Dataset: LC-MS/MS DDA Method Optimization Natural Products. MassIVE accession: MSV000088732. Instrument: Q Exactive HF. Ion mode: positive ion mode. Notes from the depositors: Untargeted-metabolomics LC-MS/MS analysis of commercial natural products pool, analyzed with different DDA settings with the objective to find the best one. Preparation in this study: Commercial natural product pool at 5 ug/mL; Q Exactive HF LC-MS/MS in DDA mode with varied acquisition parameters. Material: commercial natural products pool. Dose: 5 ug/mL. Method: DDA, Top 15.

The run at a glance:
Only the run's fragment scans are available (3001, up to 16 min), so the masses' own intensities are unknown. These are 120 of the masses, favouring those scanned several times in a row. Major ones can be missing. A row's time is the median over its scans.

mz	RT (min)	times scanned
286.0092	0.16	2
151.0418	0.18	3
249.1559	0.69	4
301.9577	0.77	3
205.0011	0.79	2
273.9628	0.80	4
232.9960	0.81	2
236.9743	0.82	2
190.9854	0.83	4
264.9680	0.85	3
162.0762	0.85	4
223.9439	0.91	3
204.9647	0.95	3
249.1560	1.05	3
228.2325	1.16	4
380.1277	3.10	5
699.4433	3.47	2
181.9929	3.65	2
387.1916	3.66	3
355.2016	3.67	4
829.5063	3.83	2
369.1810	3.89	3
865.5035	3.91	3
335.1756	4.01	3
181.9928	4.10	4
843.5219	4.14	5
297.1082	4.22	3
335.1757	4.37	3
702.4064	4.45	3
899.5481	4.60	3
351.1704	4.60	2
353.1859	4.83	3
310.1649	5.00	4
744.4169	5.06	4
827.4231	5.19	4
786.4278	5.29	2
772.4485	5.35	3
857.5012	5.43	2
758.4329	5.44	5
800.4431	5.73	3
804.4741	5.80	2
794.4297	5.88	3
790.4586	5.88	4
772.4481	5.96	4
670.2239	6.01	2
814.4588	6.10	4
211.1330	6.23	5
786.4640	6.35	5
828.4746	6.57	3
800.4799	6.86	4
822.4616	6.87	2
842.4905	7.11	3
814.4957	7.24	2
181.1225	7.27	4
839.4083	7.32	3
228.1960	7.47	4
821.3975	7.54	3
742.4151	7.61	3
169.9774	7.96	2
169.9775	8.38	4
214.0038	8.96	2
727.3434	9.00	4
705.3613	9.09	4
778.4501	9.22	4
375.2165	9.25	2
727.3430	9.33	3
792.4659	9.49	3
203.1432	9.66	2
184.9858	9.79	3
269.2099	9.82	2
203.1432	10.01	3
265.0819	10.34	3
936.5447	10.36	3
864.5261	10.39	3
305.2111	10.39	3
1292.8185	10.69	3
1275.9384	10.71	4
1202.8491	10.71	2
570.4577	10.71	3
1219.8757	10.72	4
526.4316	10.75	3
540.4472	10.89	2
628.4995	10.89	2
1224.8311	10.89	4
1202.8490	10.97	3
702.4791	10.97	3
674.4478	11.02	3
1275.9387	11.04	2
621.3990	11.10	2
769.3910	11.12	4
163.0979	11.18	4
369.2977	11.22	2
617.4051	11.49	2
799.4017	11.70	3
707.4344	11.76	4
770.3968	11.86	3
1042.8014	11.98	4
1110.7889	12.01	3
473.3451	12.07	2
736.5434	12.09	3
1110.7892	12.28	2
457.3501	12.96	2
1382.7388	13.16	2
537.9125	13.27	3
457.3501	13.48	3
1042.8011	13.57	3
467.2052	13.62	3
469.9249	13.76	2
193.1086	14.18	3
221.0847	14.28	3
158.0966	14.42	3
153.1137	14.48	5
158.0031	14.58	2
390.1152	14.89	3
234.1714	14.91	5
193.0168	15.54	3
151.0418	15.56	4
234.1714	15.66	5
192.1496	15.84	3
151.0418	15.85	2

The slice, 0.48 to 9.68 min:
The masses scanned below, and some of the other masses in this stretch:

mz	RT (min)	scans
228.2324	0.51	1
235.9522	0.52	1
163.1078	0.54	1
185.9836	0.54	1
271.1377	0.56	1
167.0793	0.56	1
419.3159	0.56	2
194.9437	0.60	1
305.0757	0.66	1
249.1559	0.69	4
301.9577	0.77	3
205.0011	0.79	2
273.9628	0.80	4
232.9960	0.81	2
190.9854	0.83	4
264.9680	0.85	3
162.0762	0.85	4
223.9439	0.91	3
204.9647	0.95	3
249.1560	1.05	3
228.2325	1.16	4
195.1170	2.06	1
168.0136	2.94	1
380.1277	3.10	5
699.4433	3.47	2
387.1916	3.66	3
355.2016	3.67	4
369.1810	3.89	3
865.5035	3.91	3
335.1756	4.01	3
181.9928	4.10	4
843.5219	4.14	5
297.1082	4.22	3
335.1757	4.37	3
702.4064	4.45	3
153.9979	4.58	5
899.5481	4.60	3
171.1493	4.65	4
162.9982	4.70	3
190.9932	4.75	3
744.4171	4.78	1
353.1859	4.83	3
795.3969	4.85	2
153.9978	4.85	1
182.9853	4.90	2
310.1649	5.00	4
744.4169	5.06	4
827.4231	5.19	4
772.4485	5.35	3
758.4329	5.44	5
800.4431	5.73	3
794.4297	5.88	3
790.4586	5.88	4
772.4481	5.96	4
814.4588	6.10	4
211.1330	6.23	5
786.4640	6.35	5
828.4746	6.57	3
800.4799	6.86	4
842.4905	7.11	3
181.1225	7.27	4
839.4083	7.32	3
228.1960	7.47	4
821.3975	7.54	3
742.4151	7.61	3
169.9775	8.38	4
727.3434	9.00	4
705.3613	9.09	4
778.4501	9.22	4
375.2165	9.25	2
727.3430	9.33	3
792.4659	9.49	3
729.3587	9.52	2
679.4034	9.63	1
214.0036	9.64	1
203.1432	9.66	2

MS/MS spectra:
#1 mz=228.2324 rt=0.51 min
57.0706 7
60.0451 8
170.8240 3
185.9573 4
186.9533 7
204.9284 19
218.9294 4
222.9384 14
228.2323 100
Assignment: Ion formula probably C14H30NO+. A better scan would help confirm this.

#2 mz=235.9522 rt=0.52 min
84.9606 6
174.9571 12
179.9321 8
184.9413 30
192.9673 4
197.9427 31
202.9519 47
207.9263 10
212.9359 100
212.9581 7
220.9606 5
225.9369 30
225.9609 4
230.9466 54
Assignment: Reads as inorganic or metal-containing ion. Estimated probability 0.80.

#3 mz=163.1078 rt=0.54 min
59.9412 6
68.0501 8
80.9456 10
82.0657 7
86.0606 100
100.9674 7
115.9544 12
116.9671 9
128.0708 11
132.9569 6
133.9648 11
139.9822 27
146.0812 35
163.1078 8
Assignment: Ion C6H15N2O3+, likely [M+H]+ of C6H14N2O3; structure open. Estimated probability 0.86. Likely class: Carboxylic acids and derivatives.
Peak formulas, by exact mass:
68.0501 C4H6N+
82.0657 C5H8N+
86.0606 C4H8NO+ (C2H7NO2 lost)
128.0708 C6H10NO2+ (H2O + NH3 lost)
146.0812 C6H12NO3+ (NH3 lost)
163.1078 precursor

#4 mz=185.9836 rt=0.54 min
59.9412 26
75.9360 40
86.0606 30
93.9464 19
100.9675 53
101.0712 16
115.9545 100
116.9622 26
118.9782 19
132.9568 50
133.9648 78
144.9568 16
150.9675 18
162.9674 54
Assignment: Reads as inorganic or metal-containing ion. Estimated probability 0.80.

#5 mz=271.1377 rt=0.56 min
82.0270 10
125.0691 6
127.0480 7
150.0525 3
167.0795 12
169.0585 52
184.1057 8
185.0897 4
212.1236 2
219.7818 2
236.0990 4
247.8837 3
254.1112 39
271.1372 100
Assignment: Likely Negamycin, CN(CC(=O)O)NC(=O)CC(N)CC(O)CN (C9H20N4O4, [M+Na]+). Estimated probability 0.76. Likely class: Carboxylic acids and derivatives.
Peak formulas, by exact mass:
82.0270 C2H5NNaO+ (C7H15N3O3 lost)
125.0691 C4H10N2NaO+ (C5H10N2O3 lost)
127.0480 C3H8N2NaO2+ (C6H12N2O2 lost)
150.0525 C6H9NNaO2+ (C3H11N3O2 lost)
167.0795 C6H12N2NaO2+ (C3H8N2O2 lost)
169.0585 C5H10N2NaO3+ (C4H10N2O lost)
184.1057 C6H15N3NaO2+ (C3H5NO2 lost)
185.0897 C6H14N2NaO3+ (C3H6N2O lost)
254.1112 C9H17N3NaO4+ (NH3 lost)
271.1372 precursor
Possible structures for C9H20N4O4 [M+Na]+ (probability):
Negamycin, CN(CC(=O)O)NC(=O)CC(N)CC(O)CN: 76%
something else: 24%

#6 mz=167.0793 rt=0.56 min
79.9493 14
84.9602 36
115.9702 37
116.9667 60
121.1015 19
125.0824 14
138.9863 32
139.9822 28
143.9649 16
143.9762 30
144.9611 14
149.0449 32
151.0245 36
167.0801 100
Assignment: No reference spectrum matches. Formula: undetermined. Small ions: 125.0824 C5H9N4+.

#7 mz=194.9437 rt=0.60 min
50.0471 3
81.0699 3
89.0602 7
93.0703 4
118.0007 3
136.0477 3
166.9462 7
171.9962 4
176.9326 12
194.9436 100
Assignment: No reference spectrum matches. Formula: undetermined. Mass differences fit H2O to 176.9326.

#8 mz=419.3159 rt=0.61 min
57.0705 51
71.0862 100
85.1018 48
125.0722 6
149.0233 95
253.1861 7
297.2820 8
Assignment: Ion C26H43O4+, likely [M+H]+ of C26H42O4; structure open. Estimated probability 0.98. Likely class: Benzene and substituted derivatives.
Peak formulas, by exact mass:
57.0705 C4H9+
71.0862 C5H11+
85.1018 C6H13+
149.0233 C8H5O3+

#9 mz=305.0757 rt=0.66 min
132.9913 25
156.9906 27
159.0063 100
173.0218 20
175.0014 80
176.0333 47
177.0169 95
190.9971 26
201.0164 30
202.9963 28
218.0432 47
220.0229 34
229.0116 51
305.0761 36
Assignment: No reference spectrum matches. Formula: undetermined. Mass differences fit C5H7NO3 to 176.0333.

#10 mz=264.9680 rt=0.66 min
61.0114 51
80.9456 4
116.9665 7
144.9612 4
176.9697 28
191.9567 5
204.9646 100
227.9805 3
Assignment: Reads as inorganic or metal-containing ion. Estimated probability 0.80.

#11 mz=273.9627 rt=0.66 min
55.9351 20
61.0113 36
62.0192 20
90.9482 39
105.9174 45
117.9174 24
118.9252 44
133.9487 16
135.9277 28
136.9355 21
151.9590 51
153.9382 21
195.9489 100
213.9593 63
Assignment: Reads as inorganic or metal-containing ion. Estimated probability 0.80.

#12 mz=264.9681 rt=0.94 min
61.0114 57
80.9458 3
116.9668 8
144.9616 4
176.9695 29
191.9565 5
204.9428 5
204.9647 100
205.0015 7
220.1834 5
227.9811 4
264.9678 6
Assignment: Reads as inorganic or metal-containing ion. Estimated probability 0.80.

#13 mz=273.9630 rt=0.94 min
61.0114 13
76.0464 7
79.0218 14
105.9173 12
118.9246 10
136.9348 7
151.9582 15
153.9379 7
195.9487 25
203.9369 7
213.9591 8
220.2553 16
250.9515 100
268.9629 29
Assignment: Reads as inorganic or metal-containing ion. Estimated probability 0.80.

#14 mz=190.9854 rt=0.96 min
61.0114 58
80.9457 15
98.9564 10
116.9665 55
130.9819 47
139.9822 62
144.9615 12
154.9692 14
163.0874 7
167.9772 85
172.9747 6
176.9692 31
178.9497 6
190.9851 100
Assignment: Reads as inorganic or metal-containing ion. Estimated probability 0.80.

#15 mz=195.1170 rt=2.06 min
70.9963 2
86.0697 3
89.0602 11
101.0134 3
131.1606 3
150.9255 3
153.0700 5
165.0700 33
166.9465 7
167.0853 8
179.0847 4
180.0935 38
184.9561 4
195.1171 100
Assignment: The ion is C15H15+. A better scan would help confirm this. Estimated probability 0.97.
Peak formulas, by exact mass:
153.0700 C12H9+ (C3H6 lost)
165.0700 C13H9+ (C2H6 lost)
167.0853 C13H11+ (C2H4 lost)
180.0935 C14H12+•
195.1171 precursor

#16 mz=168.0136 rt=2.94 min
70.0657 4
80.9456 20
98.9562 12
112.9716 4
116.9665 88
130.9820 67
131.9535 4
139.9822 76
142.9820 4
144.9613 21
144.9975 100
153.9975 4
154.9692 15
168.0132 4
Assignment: Reads as inorganic or metal-containing ion. Estimated probability 0.80.

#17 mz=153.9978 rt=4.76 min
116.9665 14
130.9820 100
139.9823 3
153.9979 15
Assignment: Reads as inorganic or metal-containing ion. Estimated probability 0.80.

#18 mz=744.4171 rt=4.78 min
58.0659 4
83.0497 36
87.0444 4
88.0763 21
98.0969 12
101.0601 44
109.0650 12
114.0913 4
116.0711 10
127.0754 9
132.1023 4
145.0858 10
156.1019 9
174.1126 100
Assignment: Tentatively COC1C(OC(C)=O)CC(=O)OC(C)CC=CC=CC(O)C(C)CC(CC=O)C1OC1OC(C)C(OC2CC(C)(O)C(O)C(C)O2)C(N(C)C)C1O or a related isomer (C37H61NO14, [M+H]+). Estimated probability 0.53. Likely class: Organooxygen compounds.
Peak formulas, by exact mass:
58.0659 C3H8N+
83.0497 C5H7O+
87.0444 C4H7O2+
88.0763 C4H10NO+
98.0969 C6H12N+
101.0601 C5H9O2+
109.0650 C7H9O+
114.0913 C6H12NO+
116.0711 C5H10NO2+
127.0754 C7H11O2+
132.1023 C6H14NO2+
145.0858 C7H13O3+
156.1019 C8H14NO2+
174.1126 C8H16NO3+
Possible structures for C37H61NO14 [M+H]+ (probability):
COC1C(OC(C)=O)CC(=O)OC(C)CC=CC=CC(O)C(C)CC(CC=O)C1OC1OC(C)C(OC2CC(C)(O)C(O)C(C)O2)C(N(C)C)C1O: 35%
COC1C(O)CC(=O)OC(C)CC=CC=CC(OC(C)=O)C(C)CC(CC=O)C1OC1OC(C)C(OC2CC(C)(O)C(O)C(C)O2)C(N(C)C)C1O: 17%
something else: 48%

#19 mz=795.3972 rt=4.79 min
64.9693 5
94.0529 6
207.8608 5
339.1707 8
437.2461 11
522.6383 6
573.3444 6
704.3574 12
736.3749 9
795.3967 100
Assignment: Ion formula probably C45H55N4O9+. A better scan would help confirm this. Estimated probability 0.70.
Peak formulas, by exact mass:
94.0529 C5H6N2+•
339.1707 C20H23N2O3+
437.2461 C29H31N3O+•
736.3749 C44H52N2O8+•
795.3967 precursor
Possible structures for C45H54N4O9 [M+H]+ (probability):
CCC1=CC2CC(C(=O)OC)(c3cc4c(cc3OC)N(C)C3C(O)(C(=O)OC)C(OC(C)=O)C5(CC)C=CCN6CCC43C65)c3[nH]c4ccccc4c3C[N+]([O-])(C1)C2: 10%
CCC1(O)CC2CC(C(=O)OC)(c3cc4c(cc3OC)NC3C(O)(C(=O)OC)C(OC(C)=O)C5(CC)C=CCN6CCC43C65)C3=Nc4ccccc4C34CCN(C1)C24: 5%
something else: 85%

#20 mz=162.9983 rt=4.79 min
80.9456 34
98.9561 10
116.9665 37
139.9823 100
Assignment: Reads as inorganic or metal-containing ion. Estimated probability 0.80.

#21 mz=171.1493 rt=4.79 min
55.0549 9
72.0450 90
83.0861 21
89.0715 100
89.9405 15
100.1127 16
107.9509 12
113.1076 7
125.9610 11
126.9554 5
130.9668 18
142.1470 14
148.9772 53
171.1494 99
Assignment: Ion C9H19N2O+, likely [M+H]+ of C9H18N2O; structure open. Estimated probability 0.87.
Peak formulas, by exact mass:
55.0549 C4H7+ (C5H12N2O lost)
72.0450 C3H6NO+ (C6H13N lost)
83.0861 C6H11+ (C3H8N2O lost)
89.0715 C3H9N2O+ (C6H10 lost)
100.1127 C6H14N+ (C3H5NO lost)
113.1076 C6H13N2+ (C3H6O lost)
171.1494 precursor
Possible structures for C9H18N2O [M+H]+ (probability):
3-Cyclohexyl-1,1-dimethylurea, CN(C)C(=O)NC1CCCCC1: 49%
something else: 51%

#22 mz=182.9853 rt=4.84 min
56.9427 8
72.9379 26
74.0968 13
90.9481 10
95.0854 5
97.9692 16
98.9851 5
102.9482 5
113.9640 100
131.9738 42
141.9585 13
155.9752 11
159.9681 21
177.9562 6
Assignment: Reads as inorganic or metal-containing ion. Estimated probability 0.80.

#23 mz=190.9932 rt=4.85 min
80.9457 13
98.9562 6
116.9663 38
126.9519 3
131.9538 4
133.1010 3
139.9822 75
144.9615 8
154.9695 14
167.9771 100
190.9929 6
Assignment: Reads as inorganic or metal-containing ion. Estimated probability 0.80.

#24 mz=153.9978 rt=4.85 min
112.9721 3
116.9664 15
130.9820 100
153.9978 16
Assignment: Reads as inorganic or metal-containing ion. Estimated probability 0.80.

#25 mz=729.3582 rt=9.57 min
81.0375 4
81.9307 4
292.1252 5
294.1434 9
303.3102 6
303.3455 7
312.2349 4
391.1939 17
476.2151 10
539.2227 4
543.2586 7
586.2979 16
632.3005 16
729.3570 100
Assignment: Ion C37H50N6NaO8+, likely [M+Na]+ of C37H50N6O8; structure open. Estimated probability 0.84.
Peak formulas, by exact mass:
292.1252 C9H18N5O6+
294.1434 C12H21N3NaO4+
391.1939 C14H27N6O7+
539.2227 C24H32N6NaO7+ (C13H18O lost)
586.2979 C28H43N4NaO8+•
729.3570 precursor
Possible structures for C37H50N6O8 [M+Na]+ (probability):
CCCC=CC=CC(=O)NC(Cc1ccccc1)C(=O)NC1COC(=O)C2CCCN2C(=O)C(C)NC(=O)C(C)N(C)C(=O)C2CCCN2C1=O (in silico): 14%
something else: 86%

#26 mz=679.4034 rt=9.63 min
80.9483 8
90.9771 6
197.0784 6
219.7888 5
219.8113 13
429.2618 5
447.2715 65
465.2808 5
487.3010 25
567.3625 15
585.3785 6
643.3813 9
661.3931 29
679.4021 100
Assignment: Ion formula probably C35H60NaO11+. A better scan would help confirm this. Estimated probability 0.70.
Peak formulas, by exact mass:
197.0784 C8H14NaO4+
429.2618 C24H38NaO5+
447.2715 C24H40NaO6+
661.3931 C35H58NaO10+ (H2O lost)
679.4021 precursor
Possible structures for C35H60O11 [M+Na]+ (probability):
Monensin B, COC(C(C)C(=O)O)C(C)C1OC2(CCC(C)(C3CCC(C)(C4OC(C5OC(O)(CO)C(C)CC5C)CC4C)O3)O2)CC(O)C1C: 30%
something else: 70%

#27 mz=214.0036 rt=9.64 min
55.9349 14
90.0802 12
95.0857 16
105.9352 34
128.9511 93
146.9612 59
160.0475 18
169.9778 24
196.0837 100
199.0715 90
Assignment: Reads as inorganic or metal-containing ion. A better scan would help confirm this. Estimated probability 0.78.

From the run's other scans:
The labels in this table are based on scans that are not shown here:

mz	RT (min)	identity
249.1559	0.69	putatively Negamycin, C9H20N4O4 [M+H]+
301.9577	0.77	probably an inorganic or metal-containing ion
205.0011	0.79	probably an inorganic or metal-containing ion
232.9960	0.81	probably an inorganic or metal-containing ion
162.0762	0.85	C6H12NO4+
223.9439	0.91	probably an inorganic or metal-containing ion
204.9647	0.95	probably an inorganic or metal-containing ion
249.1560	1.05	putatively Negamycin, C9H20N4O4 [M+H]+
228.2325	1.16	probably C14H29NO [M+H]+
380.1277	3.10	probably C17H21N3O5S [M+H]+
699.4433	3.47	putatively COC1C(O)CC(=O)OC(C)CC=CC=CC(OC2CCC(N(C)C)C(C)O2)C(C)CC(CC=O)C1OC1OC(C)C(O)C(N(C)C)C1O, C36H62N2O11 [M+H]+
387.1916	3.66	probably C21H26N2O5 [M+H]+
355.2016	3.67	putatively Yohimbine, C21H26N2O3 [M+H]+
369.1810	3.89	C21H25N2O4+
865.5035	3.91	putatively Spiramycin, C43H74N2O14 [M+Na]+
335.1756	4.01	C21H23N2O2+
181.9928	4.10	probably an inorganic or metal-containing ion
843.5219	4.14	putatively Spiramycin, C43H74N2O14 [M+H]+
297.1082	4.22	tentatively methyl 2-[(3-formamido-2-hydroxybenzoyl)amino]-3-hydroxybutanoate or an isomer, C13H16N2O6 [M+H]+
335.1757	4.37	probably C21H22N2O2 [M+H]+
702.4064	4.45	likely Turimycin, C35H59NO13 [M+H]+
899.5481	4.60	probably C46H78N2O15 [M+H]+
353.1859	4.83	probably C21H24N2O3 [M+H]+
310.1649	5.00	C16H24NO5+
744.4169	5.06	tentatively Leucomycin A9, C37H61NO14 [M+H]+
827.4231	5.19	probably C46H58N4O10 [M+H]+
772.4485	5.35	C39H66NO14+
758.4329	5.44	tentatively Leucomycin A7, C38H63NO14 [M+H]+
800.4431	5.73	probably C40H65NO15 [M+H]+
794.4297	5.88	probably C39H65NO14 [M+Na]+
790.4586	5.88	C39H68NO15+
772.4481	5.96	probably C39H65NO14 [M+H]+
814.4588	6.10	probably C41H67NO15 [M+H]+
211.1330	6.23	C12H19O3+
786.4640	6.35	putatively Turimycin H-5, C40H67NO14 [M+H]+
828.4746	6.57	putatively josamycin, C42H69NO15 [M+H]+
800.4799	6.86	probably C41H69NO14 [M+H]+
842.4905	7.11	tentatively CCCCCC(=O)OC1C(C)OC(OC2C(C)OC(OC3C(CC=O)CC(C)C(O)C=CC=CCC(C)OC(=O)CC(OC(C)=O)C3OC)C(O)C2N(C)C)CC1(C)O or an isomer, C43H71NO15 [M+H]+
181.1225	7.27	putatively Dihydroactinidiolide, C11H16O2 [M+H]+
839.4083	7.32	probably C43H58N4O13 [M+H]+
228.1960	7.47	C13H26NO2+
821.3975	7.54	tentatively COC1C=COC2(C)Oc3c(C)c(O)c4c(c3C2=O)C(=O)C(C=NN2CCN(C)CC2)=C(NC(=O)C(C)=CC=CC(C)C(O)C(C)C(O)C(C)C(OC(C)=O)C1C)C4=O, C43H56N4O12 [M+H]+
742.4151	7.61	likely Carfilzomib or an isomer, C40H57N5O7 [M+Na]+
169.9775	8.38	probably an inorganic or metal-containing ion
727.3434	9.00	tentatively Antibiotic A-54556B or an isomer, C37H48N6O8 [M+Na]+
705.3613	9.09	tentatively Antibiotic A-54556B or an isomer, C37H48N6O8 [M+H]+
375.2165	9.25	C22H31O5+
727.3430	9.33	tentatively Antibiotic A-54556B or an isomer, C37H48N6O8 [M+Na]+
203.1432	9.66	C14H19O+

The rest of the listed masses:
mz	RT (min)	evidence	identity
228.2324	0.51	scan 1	tentatively C14H30NO+
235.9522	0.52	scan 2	probably an inorganic or metal-containing ion
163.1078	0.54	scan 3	probably C6H14N2O3 [M+H]+
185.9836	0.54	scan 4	probably an inorganic or metal-containing ion
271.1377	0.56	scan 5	likely Negamycin, C9H20N4O4 [M+Na]+
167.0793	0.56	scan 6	unassigned
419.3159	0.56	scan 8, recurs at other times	probably C26H42O4 [M+H]+ (perhaps background, or a peak's tail)
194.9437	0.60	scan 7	unassigned
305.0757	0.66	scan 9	unassigned
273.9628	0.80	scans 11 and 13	probably an inorganic or metal-containing ion
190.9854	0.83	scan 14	probably an inorganic or metal-containing ion
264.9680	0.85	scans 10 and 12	probably an inorganic or metal-containing ion
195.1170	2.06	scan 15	probably C15H15+
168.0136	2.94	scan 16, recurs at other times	probably an inorganic or metal-containing ion (perhaps background, or a peak's tail)
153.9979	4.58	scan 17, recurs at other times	probably an inorganic or metal-containing ion (perhaps background, or a peak's tail)
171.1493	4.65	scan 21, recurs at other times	probably C9H18N2O [M+H]+ (perhaps background, or a peak's tail)
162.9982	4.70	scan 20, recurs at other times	probably an inorganic or metal-containing ion (perhaps background, or a peak's tail)
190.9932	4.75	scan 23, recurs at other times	probably an inorganic or metal-containing ion (perhaps background, or a peak's tail)
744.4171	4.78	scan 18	tentatively COC1C(OC(C)=O)CC(=O)OC(C)CC=CC=CC(O)C(C)CC(CC=O)C1OC1OC(C)C(OC2CC(C)(O)C(O)C(C)O2)C(N(C)C)C1O or an isomer, C37H61NO14 [M+H]+
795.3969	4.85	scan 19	tentatively C45H55N4O9+
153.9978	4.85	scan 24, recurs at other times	probably an inorganic or metal-containing ion (perhaps background, or a peak's tail)
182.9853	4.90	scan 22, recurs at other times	probably an inorganic or metal-containing ion (perhaps background, or a peak's tail)
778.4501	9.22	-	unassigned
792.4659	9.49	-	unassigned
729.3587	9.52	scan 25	probably C37H50N6O8 [M+Na]+
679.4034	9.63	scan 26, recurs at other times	tentatively C35H60NaO11+ (perhaps background, or a peak's tail)
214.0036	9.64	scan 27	probably an inorganic or metal-containing ion